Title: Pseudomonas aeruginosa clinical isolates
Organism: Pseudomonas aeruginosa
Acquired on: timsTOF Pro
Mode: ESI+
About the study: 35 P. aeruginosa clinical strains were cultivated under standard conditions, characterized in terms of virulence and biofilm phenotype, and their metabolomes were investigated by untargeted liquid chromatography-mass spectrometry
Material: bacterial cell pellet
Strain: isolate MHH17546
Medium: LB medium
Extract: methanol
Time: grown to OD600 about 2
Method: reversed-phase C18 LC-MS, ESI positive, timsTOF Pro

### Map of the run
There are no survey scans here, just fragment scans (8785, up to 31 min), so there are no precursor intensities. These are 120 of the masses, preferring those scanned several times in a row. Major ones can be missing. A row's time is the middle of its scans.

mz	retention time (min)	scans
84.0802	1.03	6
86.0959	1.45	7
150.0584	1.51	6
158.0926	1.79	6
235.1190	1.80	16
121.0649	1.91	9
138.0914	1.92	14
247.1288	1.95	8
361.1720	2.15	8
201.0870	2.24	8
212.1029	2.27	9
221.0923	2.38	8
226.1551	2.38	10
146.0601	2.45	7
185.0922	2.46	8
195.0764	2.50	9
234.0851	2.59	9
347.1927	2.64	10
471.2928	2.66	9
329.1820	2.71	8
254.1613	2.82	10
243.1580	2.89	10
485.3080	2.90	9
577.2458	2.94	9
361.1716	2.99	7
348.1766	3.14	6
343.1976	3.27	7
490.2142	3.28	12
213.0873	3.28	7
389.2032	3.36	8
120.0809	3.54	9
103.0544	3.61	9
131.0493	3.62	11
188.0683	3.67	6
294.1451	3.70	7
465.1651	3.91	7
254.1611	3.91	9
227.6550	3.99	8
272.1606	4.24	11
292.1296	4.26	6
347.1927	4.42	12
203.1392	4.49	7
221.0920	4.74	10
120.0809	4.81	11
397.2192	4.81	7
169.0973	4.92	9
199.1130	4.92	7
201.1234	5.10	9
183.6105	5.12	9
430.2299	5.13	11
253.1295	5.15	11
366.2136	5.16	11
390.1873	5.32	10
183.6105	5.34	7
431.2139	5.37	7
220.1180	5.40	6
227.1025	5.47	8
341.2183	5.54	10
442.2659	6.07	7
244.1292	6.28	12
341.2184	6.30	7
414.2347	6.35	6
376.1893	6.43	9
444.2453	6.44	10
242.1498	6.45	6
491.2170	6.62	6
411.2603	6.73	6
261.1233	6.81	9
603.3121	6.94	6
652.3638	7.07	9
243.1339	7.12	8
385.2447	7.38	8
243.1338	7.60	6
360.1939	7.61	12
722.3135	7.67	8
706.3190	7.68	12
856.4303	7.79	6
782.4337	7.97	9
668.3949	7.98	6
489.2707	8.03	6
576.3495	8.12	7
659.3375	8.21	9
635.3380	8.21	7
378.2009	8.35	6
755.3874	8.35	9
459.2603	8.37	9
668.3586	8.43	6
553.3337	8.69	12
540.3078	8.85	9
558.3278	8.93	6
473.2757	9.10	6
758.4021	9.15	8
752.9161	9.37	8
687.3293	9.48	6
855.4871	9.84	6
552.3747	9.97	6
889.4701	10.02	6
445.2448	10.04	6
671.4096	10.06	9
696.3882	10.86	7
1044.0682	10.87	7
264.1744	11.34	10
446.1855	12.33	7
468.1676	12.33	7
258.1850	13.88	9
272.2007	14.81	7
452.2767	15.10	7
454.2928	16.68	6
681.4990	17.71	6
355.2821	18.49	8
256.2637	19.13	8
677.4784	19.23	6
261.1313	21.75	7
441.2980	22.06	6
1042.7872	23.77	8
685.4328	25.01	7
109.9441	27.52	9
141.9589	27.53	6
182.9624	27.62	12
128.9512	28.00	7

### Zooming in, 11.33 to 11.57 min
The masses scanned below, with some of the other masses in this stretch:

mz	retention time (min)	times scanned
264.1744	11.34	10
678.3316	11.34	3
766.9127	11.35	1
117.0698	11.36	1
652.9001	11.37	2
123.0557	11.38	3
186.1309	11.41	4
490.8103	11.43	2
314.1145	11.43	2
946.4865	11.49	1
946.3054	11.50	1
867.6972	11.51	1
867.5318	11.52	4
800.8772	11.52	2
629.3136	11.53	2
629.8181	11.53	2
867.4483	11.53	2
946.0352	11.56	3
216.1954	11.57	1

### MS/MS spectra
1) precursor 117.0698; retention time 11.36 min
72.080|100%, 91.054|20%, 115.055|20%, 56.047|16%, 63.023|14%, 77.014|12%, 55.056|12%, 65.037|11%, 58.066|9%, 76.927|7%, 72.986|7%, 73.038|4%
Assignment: Best ion formula, uncertain: C9H9+. Some main peaks are unassigned, so the spectrum may be mixed.

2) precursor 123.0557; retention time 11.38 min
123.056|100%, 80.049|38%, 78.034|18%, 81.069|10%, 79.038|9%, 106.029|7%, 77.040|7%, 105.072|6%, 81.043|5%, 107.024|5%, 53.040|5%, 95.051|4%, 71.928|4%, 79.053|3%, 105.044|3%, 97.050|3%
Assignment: Likely Nicotinamide, NC(=O)c1cccnc1 (C6H6N2O, [M+H]+). Confidence 0.83. Likely class: Pyridines and derivatives. This scan alone may not settle the call.
Possible structures for C6H6N2O [M+H]+ (probability): Nicotinamide, NC(=O)c1cccnc1 0.83; something else 0.17
Peak formulas, by exact mass: 78.034 = C5H4N+ (CH3NO lost); 80.049 = C5H6N+ (HNCO lost); 105.044 = C6H5N2+ (H2O lost); 106.029 = C6H4NO+ (NH3 lost); 107.024 = C5H3N2O+ (CH4 lost); 123.056 = C6H7N2O+ (precursor)

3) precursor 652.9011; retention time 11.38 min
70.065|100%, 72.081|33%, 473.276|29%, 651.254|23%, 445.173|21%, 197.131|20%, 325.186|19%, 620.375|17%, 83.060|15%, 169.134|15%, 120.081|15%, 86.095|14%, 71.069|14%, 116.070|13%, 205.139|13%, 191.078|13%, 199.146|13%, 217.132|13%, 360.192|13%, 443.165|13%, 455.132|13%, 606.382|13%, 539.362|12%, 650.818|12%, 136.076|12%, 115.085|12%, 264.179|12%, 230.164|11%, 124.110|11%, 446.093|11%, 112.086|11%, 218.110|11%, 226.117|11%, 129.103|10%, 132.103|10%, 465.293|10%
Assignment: By mass alone: 169.134 C9H17N2O+, 136.076 C8H10NO+, 129.103 C6H13N2O+, 120.081 C8H10N+, 72.081 C4H10N+, 70.065 C4H8N+. Possible markers: 70.065 (proline immonium). No formula scored well. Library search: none.

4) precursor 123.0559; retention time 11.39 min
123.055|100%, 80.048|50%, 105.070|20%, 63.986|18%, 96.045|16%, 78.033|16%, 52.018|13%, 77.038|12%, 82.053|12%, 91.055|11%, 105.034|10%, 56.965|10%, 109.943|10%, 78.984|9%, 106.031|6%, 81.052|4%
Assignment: Losses from the precursor: HCN to 96.045. By mass alone: 78.033 C5H4N+, 52.018 C3H2N+. No formula scored well. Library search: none.

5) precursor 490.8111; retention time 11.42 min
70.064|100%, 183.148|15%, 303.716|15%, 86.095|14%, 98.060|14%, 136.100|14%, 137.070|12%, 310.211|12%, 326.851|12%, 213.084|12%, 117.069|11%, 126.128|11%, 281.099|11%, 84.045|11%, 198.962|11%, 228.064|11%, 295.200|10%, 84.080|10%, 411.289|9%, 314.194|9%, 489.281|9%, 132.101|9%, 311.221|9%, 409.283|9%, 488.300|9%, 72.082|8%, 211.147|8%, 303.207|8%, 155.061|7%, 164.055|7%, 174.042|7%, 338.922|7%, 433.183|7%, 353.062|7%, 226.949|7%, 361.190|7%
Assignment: By mass alone: 126.128 C8H16N+, 117.069 C9H9+, 98.060 C5H8NO+, 84.045 C4H6NO+. No formula scored well. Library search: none.

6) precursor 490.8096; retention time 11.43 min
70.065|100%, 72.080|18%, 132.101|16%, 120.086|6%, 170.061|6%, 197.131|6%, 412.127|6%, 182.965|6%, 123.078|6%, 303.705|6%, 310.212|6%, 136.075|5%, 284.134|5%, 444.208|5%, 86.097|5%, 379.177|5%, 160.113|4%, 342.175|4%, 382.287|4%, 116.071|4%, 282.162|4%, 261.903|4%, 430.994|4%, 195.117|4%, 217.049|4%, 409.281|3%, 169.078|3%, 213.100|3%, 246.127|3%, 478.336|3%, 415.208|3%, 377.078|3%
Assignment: By mass alone: 72.080 C4H10N+, 70.065 C4H8N+. Possible markers: 70.065 (proline immonium). No formula scored well. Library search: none.

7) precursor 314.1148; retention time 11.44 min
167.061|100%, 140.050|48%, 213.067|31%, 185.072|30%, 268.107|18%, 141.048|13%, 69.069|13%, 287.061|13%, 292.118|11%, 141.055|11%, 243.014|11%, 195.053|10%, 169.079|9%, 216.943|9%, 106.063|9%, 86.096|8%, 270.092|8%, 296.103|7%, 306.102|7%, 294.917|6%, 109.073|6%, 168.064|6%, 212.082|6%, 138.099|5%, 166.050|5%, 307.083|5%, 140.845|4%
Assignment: C16H16N3O4+; most likely C16H15N3O4 as [M+H]+. No structure assigned. Confidence 0.94.
Possible structures for C16H15N3O4 [M+H]+ (probability): CC(O)C(NC(=O)c1cc2c(cn1)[nH]c1ccccc12)C(=O)O 0.52; something else 0.48
Peak formulas, by exact mass: 140.050 = C10H6N+; 166.050 = C8H8NO3+; 167.061 = C11H7N2+; 185.072 = C11H9N2O+; 195.053 = C9H9NO4+•; 212.082 = C12H10N3O+; 268.107 = C15H14N3O2+ (CH2O2 lost); 296.103 = C16H14N3O3+ (H2O lost)

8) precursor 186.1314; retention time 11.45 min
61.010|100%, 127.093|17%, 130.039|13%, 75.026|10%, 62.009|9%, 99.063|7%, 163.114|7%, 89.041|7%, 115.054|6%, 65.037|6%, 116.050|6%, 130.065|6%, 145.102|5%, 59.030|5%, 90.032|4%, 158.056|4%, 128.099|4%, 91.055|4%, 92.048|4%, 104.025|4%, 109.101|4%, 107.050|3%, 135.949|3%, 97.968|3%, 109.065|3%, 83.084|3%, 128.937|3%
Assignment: No formula scored well. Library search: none.

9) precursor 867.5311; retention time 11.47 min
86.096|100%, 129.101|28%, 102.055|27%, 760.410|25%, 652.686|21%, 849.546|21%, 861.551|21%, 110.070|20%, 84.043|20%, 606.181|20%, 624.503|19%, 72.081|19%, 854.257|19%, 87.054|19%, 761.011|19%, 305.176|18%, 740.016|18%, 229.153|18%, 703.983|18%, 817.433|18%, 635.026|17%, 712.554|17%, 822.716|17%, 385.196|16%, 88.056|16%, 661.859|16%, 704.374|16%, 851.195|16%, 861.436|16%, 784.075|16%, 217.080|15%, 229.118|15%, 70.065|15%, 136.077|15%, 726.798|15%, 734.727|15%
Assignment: By mass alone: 102.055 C4H8NO2+, 86.096 C5H12N+, 72.081 C4H10N+, 70.065 C4H8N+. Possible markers: 86.096 (leucine or isoleucine immonium), 70.065 (proline immonium). No formula scored well. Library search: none.

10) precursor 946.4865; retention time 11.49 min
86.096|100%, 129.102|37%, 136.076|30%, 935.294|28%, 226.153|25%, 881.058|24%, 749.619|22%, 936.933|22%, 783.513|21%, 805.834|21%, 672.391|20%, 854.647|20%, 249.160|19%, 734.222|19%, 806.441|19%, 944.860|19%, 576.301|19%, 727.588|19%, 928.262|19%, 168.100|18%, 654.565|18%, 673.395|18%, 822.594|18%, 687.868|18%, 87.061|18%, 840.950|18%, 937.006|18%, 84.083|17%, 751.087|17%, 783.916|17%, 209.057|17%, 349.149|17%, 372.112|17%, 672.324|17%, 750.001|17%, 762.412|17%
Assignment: By mass alone: 136.076 C8H10NO+, 86.096 C5H12N+. Possible markers: 136.076 (tyrosine immonium), 86.096 (leucine or isoleucine immonium). No formula scored well. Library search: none.

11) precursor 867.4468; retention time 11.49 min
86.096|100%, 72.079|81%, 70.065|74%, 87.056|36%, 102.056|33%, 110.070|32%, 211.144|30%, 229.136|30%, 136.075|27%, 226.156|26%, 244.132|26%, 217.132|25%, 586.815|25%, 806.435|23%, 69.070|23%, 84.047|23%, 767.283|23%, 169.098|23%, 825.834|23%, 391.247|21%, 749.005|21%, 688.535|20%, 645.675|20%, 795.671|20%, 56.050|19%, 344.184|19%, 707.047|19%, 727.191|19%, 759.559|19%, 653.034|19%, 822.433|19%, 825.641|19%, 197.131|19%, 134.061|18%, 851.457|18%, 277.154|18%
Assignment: By mass alone: 169.098 C8H13N2O2+, 87.056 C3H7N2O+, 86.096 C5H12N+, 70.065 C4H8N+, 69.070 C5H9+, 56.050 C3H6N+. Possible markers: 86.096 (leucine or isoleucine immonium), 70.065 (proline immonium). No formula scored well. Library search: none.

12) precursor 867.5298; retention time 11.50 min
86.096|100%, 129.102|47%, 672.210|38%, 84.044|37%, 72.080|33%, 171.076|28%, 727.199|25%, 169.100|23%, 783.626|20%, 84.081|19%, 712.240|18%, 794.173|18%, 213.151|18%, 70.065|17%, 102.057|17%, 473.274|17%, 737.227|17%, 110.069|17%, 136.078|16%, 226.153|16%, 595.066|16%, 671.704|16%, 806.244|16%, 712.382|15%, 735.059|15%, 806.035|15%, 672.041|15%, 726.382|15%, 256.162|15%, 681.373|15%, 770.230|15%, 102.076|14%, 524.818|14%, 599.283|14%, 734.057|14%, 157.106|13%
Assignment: By mass alone: 171.076 C7H11N2O3+, 129.102 C6H13N2O+, 86.096 C5H12N+, 84.081 C5H10N+, 84.044 C4H6NO+, 72.080 C4H10N+, 70.065 C4H8N+. Possible markers: 86.096 (leucine or isoleucine immonium), 84.081 (lysine or pipecolate immonium), 84.044 (glutamate or glutamine fragment). No formula scored well. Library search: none.

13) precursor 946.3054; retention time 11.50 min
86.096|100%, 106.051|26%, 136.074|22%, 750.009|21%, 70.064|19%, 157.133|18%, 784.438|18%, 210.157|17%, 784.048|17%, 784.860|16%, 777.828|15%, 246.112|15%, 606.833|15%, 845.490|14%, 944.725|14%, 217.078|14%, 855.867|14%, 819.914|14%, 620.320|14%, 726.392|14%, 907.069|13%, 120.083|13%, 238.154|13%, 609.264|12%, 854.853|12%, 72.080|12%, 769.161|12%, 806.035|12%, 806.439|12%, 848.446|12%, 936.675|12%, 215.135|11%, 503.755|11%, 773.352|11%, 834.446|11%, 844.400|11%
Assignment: By mass alone: 86.096 C5H12N+, 72.080 C4H10N+. Possible markers: 86.096 (leucine or isoleucine immonium). No formula scored well. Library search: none.

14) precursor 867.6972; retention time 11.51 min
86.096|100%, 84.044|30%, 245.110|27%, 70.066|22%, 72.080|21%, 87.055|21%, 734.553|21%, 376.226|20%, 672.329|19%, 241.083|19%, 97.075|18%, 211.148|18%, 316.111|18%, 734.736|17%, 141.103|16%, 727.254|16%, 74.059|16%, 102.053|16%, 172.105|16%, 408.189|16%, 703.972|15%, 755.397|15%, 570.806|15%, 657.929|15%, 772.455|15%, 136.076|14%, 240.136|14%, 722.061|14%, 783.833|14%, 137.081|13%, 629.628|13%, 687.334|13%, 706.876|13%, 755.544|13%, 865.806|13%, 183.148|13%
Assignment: By mass alone: 136.076 C8H10NO+, 87.055 C3H7N2O+, 72.080 C4H10N+, 70.066 C4H8N+. Possible markers: 70.066 (proline immonium). No formula scored well. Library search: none.

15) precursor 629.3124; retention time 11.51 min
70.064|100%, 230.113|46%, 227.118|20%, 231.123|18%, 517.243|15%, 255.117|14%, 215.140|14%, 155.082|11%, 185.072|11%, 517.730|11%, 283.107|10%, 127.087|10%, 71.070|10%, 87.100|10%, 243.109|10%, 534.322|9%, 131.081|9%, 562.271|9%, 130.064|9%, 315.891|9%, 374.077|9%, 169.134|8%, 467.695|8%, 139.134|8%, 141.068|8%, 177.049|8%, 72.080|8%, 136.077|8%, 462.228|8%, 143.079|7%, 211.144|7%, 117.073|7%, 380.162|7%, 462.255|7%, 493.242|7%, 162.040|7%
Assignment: Best ion formula, uncertain: C27H45N6O11+. The call may need more than this one scan. Confidence 0.75.
Possible structures for C27H44N6O11 [M+H]+ (probability): CC(=O)NC(CCCN(O)C(C)=O)C(=O)OCCC(C)=CC(=O)N(O)CCCC1N=C(O)C(CCCN(O)C(C)=O)N=C1O 0.47; something else 0.53
Peak formulas, by exact mass: 70.064 = C4H8N+; 127.087 = C6H11N2O+; 131.081 = C5H11N2O2+; 136.077 = C8H10NO+; 155.082 = C7H11N2O2+; 169.134 = C9H17N2O+; 211.144 = C11H19N2O2+; 215.140 = C10H19N2O3+; 227.118 = C14H15N2O+; 230.113 = C9H16N3O4+; 231.123 = C11H19O5+; 243.109 = C9H15N4O4+; 255.117 = C20H15+; 283.107 = C16H15N2O3+; 380.162 = C9H26N5O11+; 462.255 = C19H36N5O8+; 562.271 = C23H40N5O11+ (C4H5N lost)

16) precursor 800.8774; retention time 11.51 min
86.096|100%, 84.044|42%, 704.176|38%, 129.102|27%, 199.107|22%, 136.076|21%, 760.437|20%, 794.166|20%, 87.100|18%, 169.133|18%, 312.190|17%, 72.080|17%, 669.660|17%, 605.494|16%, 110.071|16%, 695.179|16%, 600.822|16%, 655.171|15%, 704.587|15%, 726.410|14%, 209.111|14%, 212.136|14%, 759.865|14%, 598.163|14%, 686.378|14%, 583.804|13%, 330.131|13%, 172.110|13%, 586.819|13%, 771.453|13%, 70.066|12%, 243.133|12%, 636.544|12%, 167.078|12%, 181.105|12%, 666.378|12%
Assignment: By mass alone: 169.133 C9H17N2O+, 136.076 C8H10NO+, 129.102 C6H13N2O+, 110.071 C5H8N3+, 84.044 C4H6NO+, 70.066 C4H8N+. Possible markers: 136.076 (tyrosine immonium), 110.071 (histidine immonium), 84.044 (glutamate or glutamine fragment). No formula scored well. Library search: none.

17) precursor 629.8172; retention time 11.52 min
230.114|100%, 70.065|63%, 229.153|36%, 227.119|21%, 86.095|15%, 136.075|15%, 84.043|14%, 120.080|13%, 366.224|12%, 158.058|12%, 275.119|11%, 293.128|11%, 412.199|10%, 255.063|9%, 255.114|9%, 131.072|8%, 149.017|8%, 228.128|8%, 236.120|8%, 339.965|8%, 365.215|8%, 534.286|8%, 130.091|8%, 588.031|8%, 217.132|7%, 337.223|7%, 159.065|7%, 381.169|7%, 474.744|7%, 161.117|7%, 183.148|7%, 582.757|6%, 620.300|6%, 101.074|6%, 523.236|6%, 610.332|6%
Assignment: By mass alone: 161.117 C8H17O3+, 70.065 C4H8N+. Possible markers: 70.065 (proline immonium). No formula scored well. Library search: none.

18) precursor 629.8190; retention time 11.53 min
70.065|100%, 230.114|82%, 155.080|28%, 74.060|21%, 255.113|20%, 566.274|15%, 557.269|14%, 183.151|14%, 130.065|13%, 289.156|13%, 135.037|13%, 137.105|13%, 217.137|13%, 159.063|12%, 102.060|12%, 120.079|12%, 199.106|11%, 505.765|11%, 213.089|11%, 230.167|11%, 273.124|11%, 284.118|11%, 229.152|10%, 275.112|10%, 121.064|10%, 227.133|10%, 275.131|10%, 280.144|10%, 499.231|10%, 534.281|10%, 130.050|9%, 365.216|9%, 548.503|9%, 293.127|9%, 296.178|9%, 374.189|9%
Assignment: By mass alone: 130.065 C9H8N+, 130.050 C5H8NO3+, 74.060 C3H8NO+, 70.065 C4H8N+. Possible markers: 70.065 (proline immonium). No formula scored well. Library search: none.

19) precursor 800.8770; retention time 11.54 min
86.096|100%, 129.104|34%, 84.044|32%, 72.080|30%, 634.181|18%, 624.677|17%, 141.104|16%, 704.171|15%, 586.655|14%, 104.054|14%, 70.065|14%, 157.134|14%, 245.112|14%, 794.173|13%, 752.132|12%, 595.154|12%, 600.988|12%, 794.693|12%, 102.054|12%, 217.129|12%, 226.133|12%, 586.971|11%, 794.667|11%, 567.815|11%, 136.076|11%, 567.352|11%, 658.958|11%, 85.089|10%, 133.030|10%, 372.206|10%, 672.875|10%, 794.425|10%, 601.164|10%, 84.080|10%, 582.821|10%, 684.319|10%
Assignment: By mass alone: 157.134 C8H17N2O+, 136.076 C8H10NO+, 70.065 C4H8N+. No formula scored well. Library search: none.

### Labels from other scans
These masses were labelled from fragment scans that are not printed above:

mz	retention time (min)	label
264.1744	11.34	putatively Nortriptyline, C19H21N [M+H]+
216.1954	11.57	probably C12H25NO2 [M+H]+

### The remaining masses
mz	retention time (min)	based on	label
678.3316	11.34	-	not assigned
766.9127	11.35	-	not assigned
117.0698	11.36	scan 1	tentatively C9H9+ (the spectrum may be mixed)
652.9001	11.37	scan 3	not assigned
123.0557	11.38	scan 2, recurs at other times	likely Nicotinamide, C6H6N2O [M+H]+ (perhaps background, or a peak's tail)
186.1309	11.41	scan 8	not assigned
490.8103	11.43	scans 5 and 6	not assigned
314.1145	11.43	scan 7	probably C16H15N3O4 [M+H]+
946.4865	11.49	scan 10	not assigned
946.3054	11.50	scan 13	not assigned
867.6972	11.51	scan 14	not assigned
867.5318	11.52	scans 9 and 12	not assigned
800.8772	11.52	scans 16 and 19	not assigned
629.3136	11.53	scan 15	tentatively C27H45N6O11+
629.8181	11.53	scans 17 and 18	not assigned
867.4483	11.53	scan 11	not assigned
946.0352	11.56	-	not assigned